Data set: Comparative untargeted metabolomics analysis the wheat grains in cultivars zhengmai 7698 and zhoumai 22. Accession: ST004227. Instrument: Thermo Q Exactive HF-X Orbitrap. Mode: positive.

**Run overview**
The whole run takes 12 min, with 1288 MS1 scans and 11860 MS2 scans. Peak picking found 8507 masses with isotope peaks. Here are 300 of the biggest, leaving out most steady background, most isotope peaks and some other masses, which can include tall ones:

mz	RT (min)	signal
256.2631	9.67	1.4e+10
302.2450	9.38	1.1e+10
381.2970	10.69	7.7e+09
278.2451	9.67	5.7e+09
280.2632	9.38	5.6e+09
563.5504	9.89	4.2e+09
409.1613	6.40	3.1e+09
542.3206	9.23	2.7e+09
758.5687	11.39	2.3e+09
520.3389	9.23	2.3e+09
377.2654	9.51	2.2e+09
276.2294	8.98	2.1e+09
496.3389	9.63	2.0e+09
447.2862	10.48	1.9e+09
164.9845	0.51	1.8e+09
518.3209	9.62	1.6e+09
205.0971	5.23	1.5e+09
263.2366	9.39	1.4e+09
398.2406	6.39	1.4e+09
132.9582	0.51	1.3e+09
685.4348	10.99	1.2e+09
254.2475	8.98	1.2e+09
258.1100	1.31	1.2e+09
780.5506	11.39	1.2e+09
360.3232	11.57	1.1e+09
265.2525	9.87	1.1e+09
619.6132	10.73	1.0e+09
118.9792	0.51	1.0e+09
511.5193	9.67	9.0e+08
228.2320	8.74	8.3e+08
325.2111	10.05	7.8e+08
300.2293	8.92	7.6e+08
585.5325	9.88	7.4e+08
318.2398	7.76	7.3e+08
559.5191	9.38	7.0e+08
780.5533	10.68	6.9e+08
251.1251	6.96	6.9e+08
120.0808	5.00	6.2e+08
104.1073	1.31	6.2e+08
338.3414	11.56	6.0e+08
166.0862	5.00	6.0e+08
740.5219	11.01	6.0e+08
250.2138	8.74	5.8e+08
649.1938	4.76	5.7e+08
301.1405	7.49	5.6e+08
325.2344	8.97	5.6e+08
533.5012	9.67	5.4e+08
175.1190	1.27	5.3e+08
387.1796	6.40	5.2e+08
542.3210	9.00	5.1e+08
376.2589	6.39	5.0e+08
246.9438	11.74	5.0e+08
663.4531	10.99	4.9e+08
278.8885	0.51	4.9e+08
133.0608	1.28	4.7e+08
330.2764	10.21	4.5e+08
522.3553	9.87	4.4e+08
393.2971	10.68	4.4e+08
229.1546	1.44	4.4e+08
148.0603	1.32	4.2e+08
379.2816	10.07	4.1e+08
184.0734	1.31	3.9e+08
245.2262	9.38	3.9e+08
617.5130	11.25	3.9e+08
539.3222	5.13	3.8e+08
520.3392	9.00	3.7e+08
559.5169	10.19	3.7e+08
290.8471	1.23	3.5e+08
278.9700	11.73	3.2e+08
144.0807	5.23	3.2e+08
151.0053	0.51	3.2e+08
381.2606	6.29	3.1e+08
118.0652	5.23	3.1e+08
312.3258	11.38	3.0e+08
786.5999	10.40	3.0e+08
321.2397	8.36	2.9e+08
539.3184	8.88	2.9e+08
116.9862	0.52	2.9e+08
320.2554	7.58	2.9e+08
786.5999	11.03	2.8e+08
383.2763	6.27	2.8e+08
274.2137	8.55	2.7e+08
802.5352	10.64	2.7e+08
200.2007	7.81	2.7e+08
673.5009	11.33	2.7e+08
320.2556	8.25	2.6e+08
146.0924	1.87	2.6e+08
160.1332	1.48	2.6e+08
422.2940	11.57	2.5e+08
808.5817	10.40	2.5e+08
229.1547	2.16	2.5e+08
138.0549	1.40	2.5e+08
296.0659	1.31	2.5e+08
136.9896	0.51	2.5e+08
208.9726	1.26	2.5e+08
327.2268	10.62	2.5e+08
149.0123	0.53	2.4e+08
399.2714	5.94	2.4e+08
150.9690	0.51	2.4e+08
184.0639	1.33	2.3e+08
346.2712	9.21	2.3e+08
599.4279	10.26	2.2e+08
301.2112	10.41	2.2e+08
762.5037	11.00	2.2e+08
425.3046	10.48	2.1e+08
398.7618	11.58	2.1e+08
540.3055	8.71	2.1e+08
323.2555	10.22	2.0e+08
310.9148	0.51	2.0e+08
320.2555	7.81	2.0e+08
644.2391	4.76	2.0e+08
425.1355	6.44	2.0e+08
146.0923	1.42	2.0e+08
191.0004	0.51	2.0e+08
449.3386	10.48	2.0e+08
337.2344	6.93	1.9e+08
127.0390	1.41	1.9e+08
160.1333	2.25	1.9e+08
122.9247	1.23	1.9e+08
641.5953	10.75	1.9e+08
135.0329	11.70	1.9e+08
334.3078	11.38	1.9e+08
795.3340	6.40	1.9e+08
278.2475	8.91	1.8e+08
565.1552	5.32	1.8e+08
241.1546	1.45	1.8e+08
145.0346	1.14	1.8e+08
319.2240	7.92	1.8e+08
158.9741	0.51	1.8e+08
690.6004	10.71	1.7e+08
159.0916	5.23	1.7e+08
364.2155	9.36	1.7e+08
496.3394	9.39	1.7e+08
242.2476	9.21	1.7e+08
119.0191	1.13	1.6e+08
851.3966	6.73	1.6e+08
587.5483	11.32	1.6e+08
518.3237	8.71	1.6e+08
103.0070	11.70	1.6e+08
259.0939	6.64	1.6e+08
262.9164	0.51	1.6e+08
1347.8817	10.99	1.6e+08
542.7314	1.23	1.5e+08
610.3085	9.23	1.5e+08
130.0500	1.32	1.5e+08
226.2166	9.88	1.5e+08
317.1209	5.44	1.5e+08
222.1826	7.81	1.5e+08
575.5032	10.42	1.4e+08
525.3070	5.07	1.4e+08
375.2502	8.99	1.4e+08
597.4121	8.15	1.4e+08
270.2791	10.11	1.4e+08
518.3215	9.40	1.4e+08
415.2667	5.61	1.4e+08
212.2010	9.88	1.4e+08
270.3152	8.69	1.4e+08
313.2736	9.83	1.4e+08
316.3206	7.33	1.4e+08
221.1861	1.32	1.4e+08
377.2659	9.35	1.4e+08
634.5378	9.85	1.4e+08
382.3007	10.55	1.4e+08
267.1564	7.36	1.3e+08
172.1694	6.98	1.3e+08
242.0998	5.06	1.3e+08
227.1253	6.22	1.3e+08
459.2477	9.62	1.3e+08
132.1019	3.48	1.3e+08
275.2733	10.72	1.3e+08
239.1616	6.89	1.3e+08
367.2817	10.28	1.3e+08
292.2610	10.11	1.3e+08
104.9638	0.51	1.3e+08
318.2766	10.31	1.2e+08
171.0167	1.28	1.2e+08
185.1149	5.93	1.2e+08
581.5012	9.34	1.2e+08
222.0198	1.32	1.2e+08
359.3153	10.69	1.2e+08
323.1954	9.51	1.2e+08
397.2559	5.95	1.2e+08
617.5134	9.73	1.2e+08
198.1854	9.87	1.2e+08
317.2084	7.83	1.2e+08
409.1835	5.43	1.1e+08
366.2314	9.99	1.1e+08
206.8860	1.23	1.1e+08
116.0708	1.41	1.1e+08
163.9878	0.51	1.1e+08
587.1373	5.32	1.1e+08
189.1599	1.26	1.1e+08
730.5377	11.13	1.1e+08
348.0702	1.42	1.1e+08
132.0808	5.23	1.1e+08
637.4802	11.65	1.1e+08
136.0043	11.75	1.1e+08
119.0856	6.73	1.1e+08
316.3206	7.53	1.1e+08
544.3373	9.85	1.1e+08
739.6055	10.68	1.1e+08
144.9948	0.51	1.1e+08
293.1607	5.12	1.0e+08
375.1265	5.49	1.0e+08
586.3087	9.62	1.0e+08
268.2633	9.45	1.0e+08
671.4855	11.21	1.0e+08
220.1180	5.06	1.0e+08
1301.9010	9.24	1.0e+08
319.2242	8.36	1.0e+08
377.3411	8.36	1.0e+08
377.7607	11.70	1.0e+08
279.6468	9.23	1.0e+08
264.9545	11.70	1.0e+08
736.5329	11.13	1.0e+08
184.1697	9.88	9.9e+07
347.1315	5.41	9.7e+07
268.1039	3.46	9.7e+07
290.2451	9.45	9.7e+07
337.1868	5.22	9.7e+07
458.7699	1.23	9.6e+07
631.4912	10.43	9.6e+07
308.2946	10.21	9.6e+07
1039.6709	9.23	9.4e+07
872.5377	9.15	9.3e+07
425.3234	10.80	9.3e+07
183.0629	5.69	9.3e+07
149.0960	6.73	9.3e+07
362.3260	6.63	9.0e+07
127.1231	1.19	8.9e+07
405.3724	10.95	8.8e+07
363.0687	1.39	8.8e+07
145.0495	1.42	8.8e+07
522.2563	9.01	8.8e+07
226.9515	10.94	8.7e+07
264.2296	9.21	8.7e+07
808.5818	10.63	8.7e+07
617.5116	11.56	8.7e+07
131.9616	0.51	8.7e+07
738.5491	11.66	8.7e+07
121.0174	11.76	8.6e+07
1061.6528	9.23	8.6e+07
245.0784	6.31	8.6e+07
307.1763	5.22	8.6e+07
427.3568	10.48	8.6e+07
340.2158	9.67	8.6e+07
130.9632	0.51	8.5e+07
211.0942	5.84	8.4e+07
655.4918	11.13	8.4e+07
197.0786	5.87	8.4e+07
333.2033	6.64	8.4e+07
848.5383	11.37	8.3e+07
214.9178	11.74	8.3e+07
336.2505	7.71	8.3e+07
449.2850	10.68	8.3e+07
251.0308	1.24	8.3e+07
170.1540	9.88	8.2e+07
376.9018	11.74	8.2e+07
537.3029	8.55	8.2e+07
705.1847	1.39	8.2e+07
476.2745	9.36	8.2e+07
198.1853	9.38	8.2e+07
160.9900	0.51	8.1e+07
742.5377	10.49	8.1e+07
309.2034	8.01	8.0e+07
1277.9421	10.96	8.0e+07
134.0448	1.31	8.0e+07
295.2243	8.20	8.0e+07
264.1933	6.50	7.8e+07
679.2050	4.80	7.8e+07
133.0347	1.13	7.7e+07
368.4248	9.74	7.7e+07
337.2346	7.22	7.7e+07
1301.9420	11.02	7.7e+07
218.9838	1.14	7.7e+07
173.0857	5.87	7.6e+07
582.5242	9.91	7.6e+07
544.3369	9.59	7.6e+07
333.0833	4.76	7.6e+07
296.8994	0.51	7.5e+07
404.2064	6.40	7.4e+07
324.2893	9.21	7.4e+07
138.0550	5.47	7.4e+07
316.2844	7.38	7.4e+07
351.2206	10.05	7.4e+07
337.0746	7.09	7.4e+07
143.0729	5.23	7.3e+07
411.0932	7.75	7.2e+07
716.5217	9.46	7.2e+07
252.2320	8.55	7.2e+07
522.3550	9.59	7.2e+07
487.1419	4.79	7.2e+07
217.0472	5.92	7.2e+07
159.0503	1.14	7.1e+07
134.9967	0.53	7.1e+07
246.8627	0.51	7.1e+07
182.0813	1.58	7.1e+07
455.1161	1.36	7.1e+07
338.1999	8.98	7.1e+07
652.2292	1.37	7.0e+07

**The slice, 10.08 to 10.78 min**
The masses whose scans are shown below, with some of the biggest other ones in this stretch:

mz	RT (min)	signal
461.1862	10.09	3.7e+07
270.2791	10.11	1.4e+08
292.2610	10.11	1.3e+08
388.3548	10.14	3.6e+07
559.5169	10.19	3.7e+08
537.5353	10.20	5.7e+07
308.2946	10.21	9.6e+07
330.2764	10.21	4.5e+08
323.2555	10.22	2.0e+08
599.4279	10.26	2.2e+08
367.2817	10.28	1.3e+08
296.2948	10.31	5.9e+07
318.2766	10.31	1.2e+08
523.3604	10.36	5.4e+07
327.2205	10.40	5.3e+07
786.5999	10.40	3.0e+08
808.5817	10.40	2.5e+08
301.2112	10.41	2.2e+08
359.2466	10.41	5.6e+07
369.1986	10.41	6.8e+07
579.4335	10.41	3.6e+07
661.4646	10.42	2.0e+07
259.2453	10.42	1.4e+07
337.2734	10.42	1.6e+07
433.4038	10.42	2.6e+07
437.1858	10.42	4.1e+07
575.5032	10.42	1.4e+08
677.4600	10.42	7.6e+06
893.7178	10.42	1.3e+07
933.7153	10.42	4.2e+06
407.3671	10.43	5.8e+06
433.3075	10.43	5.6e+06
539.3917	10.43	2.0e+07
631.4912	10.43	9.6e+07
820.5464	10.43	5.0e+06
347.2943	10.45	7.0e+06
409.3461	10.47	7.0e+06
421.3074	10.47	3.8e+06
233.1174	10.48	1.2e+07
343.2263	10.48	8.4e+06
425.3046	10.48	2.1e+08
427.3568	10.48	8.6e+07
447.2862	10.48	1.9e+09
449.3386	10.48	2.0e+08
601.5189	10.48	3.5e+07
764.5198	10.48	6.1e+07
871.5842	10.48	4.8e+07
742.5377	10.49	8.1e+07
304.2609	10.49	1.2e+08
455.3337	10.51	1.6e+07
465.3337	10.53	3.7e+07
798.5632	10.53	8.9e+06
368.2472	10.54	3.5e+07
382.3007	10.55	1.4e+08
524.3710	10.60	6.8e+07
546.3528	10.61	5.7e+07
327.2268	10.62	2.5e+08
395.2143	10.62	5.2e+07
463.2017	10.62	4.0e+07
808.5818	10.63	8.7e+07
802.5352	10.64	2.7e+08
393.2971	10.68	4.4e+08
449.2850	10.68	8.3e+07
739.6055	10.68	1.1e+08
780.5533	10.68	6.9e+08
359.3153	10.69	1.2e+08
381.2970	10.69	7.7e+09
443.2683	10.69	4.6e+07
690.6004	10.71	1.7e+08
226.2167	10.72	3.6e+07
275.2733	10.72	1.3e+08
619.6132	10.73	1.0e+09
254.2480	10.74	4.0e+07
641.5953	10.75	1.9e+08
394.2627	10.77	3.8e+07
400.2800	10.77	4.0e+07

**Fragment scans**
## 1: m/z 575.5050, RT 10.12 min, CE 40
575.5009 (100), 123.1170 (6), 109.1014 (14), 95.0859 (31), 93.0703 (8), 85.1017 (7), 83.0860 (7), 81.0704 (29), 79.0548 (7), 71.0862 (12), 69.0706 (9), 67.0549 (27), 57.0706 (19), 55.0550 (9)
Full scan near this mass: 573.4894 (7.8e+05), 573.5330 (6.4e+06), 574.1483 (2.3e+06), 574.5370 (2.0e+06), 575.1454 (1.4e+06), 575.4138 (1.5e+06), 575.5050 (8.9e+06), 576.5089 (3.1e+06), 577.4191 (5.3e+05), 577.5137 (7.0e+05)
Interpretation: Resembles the [M+H-H2O]+ spectrum of DG 34:1 (m/z 577.5190); the precursor differs by -H2. That gives C37H67O4+. The scaffold is a hypothesis.
Peak assignments: 55.0550 C4H7+; 57.0706 C4H9+; 67.0549 C5H7+; 69.0706 C5H9+; 71.0862 C5H11+; 79.0548 C6H7+; 81.0704 C6H9+; 83.0860 C6H11+; 85.1017 C6H13+; 93.0703 C7H9+; 95.0859 C7H11+; 109.1014 C8H13+; 123.1170 C9H15+; 575.5009 precursor

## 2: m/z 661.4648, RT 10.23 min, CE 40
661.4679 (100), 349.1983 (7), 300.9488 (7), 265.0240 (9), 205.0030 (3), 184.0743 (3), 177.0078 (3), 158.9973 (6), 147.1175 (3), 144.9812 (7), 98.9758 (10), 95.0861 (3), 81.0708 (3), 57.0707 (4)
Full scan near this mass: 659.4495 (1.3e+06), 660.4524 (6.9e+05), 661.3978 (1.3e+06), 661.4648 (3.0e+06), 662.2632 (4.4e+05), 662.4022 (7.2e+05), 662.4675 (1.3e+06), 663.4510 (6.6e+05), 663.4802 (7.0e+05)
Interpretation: Ion C37H66NaO8+, likely [M+Na]+ of C37H66O8; structure open.

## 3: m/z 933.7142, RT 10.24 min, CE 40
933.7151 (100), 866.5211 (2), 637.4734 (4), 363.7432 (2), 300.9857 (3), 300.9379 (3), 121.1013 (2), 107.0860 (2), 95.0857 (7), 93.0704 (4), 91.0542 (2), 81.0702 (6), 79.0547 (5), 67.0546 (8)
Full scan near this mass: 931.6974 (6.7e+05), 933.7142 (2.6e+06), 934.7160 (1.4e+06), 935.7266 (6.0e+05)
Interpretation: Tentative composition C57H98NaO8+. Another ion of the same compound would help confirm this.
Peak assignments: 67.0546 C5H7+; 79.0547 C6H7+; 81.0702 C6H9+; 91.0542 C7H7+; 93.0704 C7H9+; 95.0857 C7H11+; 107.0860 C8H11+; 121.1013 C9H13+; 933.7151 precursor

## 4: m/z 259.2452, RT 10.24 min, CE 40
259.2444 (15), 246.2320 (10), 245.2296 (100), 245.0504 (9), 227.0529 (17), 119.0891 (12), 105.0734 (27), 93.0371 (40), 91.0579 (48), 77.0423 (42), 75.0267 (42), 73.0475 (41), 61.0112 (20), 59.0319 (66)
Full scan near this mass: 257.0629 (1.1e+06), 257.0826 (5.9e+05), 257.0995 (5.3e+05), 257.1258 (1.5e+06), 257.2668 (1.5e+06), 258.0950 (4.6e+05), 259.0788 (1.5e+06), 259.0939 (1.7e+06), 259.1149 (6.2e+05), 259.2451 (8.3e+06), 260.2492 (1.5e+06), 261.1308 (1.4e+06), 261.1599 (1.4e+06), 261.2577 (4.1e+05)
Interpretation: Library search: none. No confident formula.

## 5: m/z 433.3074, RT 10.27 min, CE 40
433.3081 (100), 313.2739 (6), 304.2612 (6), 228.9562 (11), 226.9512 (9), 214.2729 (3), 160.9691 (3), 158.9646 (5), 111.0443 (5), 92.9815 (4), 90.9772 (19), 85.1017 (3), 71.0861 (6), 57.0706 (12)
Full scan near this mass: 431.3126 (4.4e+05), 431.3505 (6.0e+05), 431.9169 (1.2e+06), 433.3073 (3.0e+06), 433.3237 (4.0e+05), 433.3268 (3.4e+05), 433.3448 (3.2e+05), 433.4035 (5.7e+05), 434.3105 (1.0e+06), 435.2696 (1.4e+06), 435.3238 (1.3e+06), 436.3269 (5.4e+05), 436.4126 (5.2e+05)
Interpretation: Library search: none. No confident formula. Fragments with one fitting formula: 111.0443 C6H7O2+, 85.1017 C6H13+, 71.0861 C5H11+, 57.0706 C4H9+.

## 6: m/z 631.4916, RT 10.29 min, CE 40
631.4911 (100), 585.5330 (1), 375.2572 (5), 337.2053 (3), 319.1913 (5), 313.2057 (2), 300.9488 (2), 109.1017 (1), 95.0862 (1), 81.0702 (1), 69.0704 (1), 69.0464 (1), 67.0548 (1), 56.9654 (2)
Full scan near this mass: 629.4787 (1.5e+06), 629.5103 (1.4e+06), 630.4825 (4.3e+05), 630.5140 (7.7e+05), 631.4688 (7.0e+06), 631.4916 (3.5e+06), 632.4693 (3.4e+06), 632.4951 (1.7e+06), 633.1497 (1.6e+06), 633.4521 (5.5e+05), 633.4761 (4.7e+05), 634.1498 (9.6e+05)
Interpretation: Ion formula C37H68NaO6+; adduct and structure open. This scan alone may not settle the call. The spectrum may be mixed.

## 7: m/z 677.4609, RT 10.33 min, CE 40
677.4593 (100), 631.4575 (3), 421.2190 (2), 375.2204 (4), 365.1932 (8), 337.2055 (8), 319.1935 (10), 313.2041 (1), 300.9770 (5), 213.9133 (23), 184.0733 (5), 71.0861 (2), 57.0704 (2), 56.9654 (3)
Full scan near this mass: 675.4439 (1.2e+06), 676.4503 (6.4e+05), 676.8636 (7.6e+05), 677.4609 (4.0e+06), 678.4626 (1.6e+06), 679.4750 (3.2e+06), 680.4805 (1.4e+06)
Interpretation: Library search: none. No confident formula. Losses from the precursor: CH2O2 to 631.4575. Fragments with one fitting formula: 71.0861 C5H11+, 57.0704 C4H9+.

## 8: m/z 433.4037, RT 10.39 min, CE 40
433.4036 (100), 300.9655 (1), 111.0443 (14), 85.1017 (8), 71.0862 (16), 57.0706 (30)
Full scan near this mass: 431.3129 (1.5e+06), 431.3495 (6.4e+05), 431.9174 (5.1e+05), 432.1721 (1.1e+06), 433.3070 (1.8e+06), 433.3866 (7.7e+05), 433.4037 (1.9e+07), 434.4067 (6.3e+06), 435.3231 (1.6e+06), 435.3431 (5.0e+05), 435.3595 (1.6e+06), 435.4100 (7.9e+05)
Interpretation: Ion formula C29H53O2+; adduct and structure open.
Peak assignments: 57.0706 C4H9+; 71.0862 C5H11+; 85.1017 C6H13+; 111.0443 C6H7O2+; 433.4036 precursor

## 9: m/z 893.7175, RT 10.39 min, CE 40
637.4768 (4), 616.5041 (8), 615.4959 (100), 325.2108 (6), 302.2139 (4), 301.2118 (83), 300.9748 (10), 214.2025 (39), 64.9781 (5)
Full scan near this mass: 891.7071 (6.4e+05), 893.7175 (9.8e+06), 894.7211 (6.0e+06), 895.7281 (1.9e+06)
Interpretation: Ion formula C55H98NaO7+; adduct and structure open. This scan alone may not settle the call.

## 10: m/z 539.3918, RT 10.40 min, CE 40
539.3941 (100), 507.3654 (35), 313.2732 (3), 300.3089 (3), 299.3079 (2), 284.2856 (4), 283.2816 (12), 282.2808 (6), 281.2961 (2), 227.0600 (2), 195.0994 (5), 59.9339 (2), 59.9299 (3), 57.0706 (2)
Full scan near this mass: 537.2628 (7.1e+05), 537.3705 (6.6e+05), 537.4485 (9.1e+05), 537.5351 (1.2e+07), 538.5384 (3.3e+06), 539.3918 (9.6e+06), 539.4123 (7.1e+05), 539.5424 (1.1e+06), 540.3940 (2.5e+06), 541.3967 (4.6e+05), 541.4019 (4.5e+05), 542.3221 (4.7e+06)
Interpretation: Ion C29H56NaO7+, likely [M+Na]+ of C29H56O7; structure open. Likely class: Glycerolipids.
Peak assignments: 57.0706 C4H9+; 195.0994 C9H16NaO3+; 313.2732 C19H37O3+; 507.3654 C28H52NaO6+ (loss of CH4O); 539.3941 precursor

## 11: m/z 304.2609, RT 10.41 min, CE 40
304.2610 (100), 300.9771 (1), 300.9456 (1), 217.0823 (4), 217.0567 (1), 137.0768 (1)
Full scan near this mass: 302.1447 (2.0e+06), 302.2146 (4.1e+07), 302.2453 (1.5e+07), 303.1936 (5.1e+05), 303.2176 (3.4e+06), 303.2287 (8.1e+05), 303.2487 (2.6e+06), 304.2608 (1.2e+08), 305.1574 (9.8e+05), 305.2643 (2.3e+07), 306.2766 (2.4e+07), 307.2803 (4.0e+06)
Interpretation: Tentative composition C18H35NNaO+. May be an in-source fragment.

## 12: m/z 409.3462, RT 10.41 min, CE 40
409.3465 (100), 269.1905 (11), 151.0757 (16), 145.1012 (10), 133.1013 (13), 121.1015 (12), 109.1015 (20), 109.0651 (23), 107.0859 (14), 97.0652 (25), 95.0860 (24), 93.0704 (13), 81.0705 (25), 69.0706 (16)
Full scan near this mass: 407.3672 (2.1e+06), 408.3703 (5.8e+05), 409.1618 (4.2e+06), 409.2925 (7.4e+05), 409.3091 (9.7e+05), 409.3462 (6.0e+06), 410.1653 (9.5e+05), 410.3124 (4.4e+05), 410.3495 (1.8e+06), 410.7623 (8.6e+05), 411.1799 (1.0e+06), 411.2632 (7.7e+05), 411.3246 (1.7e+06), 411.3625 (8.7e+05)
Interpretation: Tentative composition C29H45O+.
Peak assignments: 69.0706 C5H9+; 81.0705 C6H9+; 93.0704 C7H9+; 95.0860 C7H11+; 97.0652 C6H9O+; 107.0859 C8H11+; 109.0651 C7H9O+; 109.1015 C8H13+; 121.1015 C9H13+; 133.1013 C10H13+; 145.1012 C11H13+; 269.1905 C19H25O+ (loss of C10H20); 409.3465 precursor

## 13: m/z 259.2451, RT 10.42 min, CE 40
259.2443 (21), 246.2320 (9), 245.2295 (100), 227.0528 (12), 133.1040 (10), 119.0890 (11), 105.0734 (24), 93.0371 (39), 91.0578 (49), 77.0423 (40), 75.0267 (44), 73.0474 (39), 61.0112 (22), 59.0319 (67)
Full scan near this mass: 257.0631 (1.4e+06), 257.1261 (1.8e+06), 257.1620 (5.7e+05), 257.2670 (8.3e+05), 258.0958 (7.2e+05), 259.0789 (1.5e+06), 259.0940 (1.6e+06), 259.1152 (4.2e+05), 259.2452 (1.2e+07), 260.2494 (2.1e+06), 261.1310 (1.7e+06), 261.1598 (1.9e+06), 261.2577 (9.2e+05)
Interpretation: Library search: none. No confident formula.

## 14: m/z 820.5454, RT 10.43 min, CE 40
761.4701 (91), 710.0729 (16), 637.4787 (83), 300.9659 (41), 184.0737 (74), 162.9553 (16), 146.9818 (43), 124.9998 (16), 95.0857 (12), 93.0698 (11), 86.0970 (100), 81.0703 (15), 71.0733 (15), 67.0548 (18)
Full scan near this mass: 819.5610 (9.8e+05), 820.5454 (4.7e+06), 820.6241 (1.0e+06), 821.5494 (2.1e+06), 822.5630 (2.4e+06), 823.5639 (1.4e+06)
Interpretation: Ion C44H80NNaO9P+, likely [M+Na]+ of C44H80NO9P; structure open.
Peak assignments: 67.0548 C5H7+; 81.0703 C6H9+; 86.0970 C5H12N+; 93.0698 C7H9+; 95.0857 C7H11+; 146.9818 C2H5NaO4P+; 637.4787 C41H66O3P+

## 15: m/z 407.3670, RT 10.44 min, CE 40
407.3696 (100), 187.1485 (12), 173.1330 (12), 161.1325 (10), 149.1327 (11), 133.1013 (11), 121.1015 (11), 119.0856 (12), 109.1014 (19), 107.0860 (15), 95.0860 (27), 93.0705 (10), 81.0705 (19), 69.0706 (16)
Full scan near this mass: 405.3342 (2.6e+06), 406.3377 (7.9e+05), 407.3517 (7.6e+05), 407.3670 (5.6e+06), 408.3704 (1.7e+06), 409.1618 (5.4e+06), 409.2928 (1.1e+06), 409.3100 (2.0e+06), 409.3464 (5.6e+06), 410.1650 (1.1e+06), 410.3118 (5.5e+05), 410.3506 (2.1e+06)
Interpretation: Ion formula C30H47+; adduct and structure open.
Peak assignments: 69.0706 C5H9+; 81.0705 C6H9+; 93.0705 C7H9+; 95.0860 C7H11+; 107.0860 C8H11+; 109.1014 C8H13+; 119.0856 C9H11+; 121.1015 C9H13+; 133.1013 C10H13+; 149.1327 C11H17+; 161.1325 C12H17+; 173.1330 C13H17+; 187.1485 C14H19+; 407.3696 precursor

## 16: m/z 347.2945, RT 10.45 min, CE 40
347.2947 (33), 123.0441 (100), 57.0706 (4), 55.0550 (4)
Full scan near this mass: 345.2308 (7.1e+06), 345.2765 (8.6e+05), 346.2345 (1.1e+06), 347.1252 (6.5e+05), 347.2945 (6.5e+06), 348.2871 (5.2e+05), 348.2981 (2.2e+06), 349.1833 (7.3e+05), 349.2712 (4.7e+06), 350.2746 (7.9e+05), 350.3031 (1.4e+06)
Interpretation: Ion formula C23H39O2+; adduct and structure open.
Peak assignments: 55.0550 C4H7+; 57.0706 C4H9+; 123.0441 C7H7O2+; 347.2947 precursor

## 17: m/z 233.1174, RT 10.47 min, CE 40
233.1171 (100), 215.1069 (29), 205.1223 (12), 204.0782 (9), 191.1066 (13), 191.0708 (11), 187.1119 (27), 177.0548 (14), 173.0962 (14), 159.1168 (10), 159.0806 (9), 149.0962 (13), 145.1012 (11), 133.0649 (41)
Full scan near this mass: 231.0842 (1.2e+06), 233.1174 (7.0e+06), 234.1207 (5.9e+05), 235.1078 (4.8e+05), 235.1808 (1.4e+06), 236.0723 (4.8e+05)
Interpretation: Ion formula C14H17O3+; adduct and structure open.
Peak assignments: 133.0649 C9H9O+ (loss of C5H8O2); 145.1012 C11H13+ (loss of C3H4O3); 149.0962 C10H13O+ (loss of C4H4O2); 159.0806 C11H11O+ (loss of C3H6O2); 159.1168 C12H15+ (loss of C2H2O3); 173.0962 C12H13O+ (loss of C2H4O2); 177.0548 C10H9O3+ (loss of C4H8); 187.1119 C13H15O+ (loss of CH2O2); 191.0708 C11H11O3+ (loss of C3H6); 191.1066 C12H15O2+ (loss of C2H2O); 204.0782 C12H12O3+•; 205.1223 C13H17O2+ (loss of CO); 215.1069 C14H15O2+ (loss of H2O); 233.1171 precursor

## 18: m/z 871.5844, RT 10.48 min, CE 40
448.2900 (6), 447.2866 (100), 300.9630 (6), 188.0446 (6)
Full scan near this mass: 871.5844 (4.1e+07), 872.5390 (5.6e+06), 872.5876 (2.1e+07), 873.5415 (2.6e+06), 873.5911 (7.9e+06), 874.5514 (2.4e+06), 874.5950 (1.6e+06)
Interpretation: Ion formula C56H80NaO6+; adduct and structure open.
Peak assignments: 447.2866 C28H40NaO3+

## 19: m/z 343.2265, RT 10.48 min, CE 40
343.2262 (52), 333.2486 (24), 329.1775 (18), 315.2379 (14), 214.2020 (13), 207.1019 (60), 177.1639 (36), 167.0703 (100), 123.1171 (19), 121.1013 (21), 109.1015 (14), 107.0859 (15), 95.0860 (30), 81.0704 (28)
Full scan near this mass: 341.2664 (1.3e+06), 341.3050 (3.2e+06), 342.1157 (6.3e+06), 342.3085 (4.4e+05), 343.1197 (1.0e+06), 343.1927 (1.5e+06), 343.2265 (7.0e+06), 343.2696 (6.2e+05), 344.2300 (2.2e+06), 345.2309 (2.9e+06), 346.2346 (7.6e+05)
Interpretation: Ion formula C22H31O3+; adduct and structure open.
Peak assignments: 81.0704 C6H9+; 95.0860 C7H11+; 107.0859 C8H11+; 109.1015 C8H13+; 121.1013 C9H13+; 123.1171 C9H15+; 167.0703 C9H11O3+ (loss of C13H20); 177.1639 C13H21+ (loss of C9H10O3); 207.1019 C12H15O3+ (loss of C10H16); 343.2262 precursor

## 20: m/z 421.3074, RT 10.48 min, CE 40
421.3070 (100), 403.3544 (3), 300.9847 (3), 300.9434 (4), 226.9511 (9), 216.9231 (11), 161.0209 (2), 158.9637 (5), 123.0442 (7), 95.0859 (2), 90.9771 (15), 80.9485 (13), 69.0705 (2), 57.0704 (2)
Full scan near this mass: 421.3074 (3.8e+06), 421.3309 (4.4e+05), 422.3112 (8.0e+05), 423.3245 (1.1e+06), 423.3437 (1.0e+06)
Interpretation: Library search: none. No confident formula. Fragments with one fitting formula: 95.0859 C7H11+, 69.0705 C5H9+, 57.0704 C4H9+.

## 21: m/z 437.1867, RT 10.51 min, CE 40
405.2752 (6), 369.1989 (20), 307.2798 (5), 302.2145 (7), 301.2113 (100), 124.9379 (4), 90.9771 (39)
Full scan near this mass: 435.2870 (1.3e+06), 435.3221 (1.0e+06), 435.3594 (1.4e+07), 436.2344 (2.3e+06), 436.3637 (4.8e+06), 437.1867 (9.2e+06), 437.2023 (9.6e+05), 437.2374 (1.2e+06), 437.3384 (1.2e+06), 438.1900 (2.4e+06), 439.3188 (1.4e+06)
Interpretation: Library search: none. Candidate ion formulas, none certain: C18H34N2O6PS+, score 0.50. If right, neutral C18H33N2O6PS, [M+H]+.

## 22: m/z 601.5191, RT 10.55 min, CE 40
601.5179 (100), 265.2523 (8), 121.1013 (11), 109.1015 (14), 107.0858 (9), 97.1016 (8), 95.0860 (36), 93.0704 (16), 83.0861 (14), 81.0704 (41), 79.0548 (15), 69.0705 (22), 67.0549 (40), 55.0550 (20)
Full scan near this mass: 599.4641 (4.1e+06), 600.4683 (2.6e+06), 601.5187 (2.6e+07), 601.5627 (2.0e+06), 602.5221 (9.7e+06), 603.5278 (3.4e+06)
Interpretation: Ion C39H69O4+, likely [M+H-H2O]+ of C39H70O5; structure open. Likely class: Glycerolipids.
Peak assignments: 55.0550 C4H7+; 67.0549 C5H7+; 69.0705 C5H9+; 79.0548 C6H7+; 81.0704 C6H9+; 83.0861 C6H11+; 93.0704 C7H9+; 95.0860 C7H11+; 97.1016 C7H13+; 107.0858 C8H11+; 109.1015 C8H13+; 121.1013 C9H13+; 265.2523 C18H33O+; 601.5179 precursor

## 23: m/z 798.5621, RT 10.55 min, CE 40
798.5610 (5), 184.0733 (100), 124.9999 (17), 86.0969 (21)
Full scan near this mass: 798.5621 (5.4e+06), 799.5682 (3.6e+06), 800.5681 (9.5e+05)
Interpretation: Comes out with scan 14, and together they fit one molecule, C44H80NO9P, as [M+Na]+ there and [M+H]+ here. Lipid PC 36:4;O (C44H80NO9P, [M+H]+); chains and positions are not fixed.
Peak assignments: 86.0969 C5H12N+; 124.9999 C2H6O4P+; 184.0733 C5H15NO4P+; 798.5610 precursor

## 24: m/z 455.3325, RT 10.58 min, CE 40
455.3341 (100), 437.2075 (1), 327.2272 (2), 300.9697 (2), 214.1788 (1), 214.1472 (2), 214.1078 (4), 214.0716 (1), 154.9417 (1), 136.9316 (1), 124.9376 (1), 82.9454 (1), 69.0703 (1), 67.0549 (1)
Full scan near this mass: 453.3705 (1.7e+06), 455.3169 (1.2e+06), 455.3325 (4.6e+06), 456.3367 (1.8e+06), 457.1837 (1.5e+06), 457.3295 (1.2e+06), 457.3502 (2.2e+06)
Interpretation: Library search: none. No confident formula. Fragments with one fitting formula: 69.0703 C5H9+, 67.0549 C5H7+.

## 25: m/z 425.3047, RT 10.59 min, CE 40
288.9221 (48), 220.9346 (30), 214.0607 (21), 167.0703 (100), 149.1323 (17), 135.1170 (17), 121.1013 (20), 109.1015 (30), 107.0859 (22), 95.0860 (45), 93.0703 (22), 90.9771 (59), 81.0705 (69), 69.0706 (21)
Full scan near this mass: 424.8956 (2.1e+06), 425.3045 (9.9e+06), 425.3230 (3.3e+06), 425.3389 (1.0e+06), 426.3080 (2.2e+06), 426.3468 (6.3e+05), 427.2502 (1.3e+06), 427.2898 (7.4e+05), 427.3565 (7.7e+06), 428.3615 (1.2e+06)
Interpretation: Ion C28H41O3+, likely [M+H]+ of C28H40O3; structure open. Likely class: Prenol lipids.
Candidates for C28H40O3 [M+H]+, with the chance of each: 45% COC1=CC(=O)C(C)=C(CC=C(C)CCC=C(C)CCC=C(C)CCC=C(C)C)C1=O; 3% COC1=CC(=O)C(CC=C(C)CCC=C(C)CCC=C(C)CCC=C(C)C)=C(C)C1=O (in silico); 52% other
Peak assignments: 69.0706 C5H9+; 81.0705 C6H9+; 93.0703 C7H9+; 95.0860 C7H11+; 107.0859 C8H11+; 109.1015 C8H13+; 121.1013 C9H13+; 135.1170 C10H15+; 149.1323 C11H17+; 167.0703 C9H11O3+

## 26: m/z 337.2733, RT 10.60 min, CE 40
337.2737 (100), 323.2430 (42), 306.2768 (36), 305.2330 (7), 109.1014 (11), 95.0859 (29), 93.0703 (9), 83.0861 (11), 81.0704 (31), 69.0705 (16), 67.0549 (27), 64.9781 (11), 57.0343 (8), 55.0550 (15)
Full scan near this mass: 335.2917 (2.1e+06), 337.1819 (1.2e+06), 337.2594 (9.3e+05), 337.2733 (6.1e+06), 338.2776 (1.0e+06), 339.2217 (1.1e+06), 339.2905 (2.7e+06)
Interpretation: Ion formula C21H37O3+; adduct and structure open.
Peak assignments: 55.0550 C4H7+; 57.0343 C3H5O+; 67.0549 C5H7+; 69.0705 C5H9+; 81.0704 C6H9+; 83.0861 C6H11+; 93.0703 C7H9+; 95.0859 C7H11+; 109.1014 C8H13+; 337.2737 precursor

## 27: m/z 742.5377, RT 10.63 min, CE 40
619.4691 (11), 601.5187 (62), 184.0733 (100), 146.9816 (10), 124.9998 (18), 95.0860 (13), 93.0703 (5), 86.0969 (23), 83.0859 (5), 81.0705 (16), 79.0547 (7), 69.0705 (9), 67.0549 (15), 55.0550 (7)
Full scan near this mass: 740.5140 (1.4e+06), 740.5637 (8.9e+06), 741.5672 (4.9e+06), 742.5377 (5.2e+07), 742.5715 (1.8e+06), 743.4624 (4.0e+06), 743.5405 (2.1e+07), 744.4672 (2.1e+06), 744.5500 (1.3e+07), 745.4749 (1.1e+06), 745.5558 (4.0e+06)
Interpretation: Ion formula C41H77NO8P+; adduct and structure open. Likely class: Glycerophospholipids.
Peak assignments: 55.0550 C4H7+; 67.0549 C5H7+; 69.0705 C5H9+; 79.0547 C6H7+; 81.0705 C6H9+; 83.0859 C6H11+; 86.0969 C5H12N+; 93.0703 C7H9+; 95.0860 C7H11+; 124.9998 C2H6O4P+; 184.0733 C5H15NO4P+; 601.5187 C39H69O4+ (loss of C2H8NO4P); 619.4691 C34H68O7P+ (loss of C7H9NO)

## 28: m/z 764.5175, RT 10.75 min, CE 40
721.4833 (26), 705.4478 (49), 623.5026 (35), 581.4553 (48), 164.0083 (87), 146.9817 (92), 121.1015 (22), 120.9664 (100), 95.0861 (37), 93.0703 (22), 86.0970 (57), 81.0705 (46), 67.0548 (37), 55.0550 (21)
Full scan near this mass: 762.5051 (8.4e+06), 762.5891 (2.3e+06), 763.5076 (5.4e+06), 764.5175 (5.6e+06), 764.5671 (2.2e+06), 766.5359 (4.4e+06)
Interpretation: Tentative composition C41H76NNaO8P+. Likely class: Glycerophospholipids.
Peak assignments: 55.0550 C4H7+; 67.0548 C5H7+; 81.0705 C6H9+; 86.0970 C5H12N+; 93.0703 C7H9+; 95.0861 C7H11+; 121.1015 C9H13+; 146.9817 C2H5NaO4P+; 164.0083 C2H8NNaO4P+; 623.5026 C39H68NaO4+ (loss of C2H8NO4P); 705.4478 C38H67NaO8P+ (loss of C3H9N)

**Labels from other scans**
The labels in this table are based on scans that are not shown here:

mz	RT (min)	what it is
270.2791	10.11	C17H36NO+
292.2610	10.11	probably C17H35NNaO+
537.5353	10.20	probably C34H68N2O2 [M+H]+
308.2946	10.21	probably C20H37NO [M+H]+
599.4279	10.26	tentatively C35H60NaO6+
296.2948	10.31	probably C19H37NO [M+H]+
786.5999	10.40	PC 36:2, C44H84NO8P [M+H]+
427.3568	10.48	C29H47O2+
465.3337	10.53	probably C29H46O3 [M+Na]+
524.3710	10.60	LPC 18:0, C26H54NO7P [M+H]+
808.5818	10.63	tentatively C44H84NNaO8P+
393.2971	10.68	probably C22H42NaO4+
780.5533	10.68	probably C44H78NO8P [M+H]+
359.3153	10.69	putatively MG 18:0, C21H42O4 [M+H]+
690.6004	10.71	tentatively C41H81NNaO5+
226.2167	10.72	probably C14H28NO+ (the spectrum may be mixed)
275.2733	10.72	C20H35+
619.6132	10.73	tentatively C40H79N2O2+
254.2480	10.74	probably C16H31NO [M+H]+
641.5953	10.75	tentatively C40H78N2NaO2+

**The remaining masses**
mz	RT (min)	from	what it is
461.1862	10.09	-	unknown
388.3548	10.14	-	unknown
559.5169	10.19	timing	probably [M+Na]+ of the molecule that gives 537.5353 (C34H68N2O2)
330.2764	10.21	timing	probably [M+Na]+ of the molecule that gives 308.2946 (C20H37NO)
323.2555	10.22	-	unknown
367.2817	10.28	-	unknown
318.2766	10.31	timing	probably [M+Na]+ of the molecule that gives 296.2948 (C19H37NO)
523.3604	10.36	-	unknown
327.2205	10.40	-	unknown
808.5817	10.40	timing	probably [M+Na]+ of the molecule that gives 786.5999 (PC 36:2)
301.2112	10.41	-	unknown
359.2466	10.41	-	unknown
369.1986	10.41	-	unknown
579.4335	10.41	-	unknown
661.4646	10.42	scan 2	probably C37H66O8 [M+Na]+
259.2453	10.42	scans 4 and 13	unknown
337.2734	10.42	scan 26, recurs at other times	C21H37O3+ (perhaps background, or a peak's tail)
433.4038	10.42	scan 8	C29H53O2+
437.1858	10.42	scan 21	unknown
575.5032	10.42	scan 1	C37H67O4+
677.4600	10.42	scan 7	unknown
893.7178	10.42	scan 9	probably C55H98NaO7+
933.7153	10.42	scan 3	tentatively C57H98NaO8+
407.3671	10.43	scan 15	C30H47+
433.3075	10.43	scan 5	unknown
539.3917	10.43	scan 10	probably C29H56O7 [M+Na]+
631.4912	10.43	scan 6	probably C37H68NaO6+ (the spectrum may be mixed)
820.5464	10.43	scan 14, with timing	probably [M+Na]+ of the molecule that gives 798.5632 (PC 36:4;O)
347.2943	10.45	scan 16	C23H39O2+
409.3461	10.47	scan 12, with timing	probably [M+H-H2O]+ of the molecule that gives 427.3568 (C29H46O2)
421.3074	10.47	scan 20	unknown
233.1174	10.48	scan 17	C14H17O3+
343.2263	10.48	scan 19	C22H31O3+
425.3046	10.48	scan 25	probably C28H40O3 [M+H]+
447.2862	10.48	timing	probably [M+Na]+ of the molecule that gives 425.3046 (C28H40O3)
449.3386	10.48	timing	probably [M+Na]+ of the molecule that gives 427.3568 (C29H46O2)
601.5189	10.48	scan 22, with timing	C39H69O4+, probably an in-source fragment of the molecule that gives 742.5377 (C41H77NO8P+)
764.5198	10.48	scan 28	tentatively C41H76NNaO8P+
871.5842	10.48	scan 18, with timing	probably [2M+Na]+ of the molecule that gives 425.3046 (C28H40O3)
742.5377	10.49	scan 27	C41H77NO8P+
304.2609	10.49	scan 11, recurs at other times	tentatively C18H35NNaO+ (perhaps background, or a peak's tail)
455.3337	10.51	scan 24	unknown
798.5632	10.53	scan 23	PC 36:4;O, C44H80NO9P [M+H]+
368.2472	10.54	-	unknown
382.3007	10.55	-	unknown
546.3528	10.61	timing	probably [M+Na]+ of the molecule that gives 524.3710 (LPC 18:0)
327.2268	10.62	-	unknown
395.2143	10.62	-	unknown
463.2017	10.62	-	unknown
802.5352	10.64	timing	probably [M+Na]+ of the molecule that gives 780.5533 (C44H78NO8P)
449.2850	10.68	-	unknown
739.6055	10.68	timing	probably [2M+Na]+ of the molecule that gives 359.3153 (putatively MG 18:0)
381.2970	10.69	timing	probably [M+Na]+ of the molecule that gives 359.3153 (putatively MG 18:0)
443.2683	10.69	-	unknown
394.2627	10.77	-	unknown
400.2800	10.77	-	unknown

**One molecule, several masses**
- At 10.20 min, 2 masses probably come from one molecule, C34H68N2O2: 537.5353 [M+H]+ and 559.5169 [M+Na]+.
- At 10.21 min, 2 masses probably come from one molecule, C20H37NO: 308.2946 [M+H]+ and 330.2764 [M+Na]+.
- At 10.31 min, 2 masses probably come from one molecule, C19H37NO: 296.2948 [M+H]+ and 318.2766 [M+Na]+.
- At 10.40 min, 2 masses probably come from one molecule, PC 36:2 (C44H84NO8P): 786.5999 [M+H]+ and 808.5817 [M+Na]+.
- At 10.48 min, 3 masses probably come from one molecule, C28H40O3: 425.3046 [M+H]+, 447.2862 [M+Na]+ and 871.5842 [2M+Na]+.
- At 10.48 min, 3 masses probably come from one molecule, C29H46O2: 427.3568 [M+H]+, 449.3386 [M+Na]+ and 409.3461 [M+H-H2O]+.
- At 10.53 min, 2 masses probably come from one molecule, PC 36:4;O (C44H80NO9P): 798.5632 [M+H]+ and 820.5464 [M+Na]+.
- At 10.60 min, 2 masses probably come from one molecule, LPC 18:0 (C26H54NO7P): 524.3710 [M+H]+ and 546.3528 [M+Na]+.
- At 10.68 min, 2 masses probably come from one molecule, C44H78NO8P: 780.5533 [M+H]+ and 802.5352 [M+Na]+.
- At 10.69 min, 3 masses probably come from one molecule, putatively MG 18:0 (C21H42O4): 359.3153 [M+H]+, 381.2970 [M+Na]+ and 739.6055 [2M+Na]+.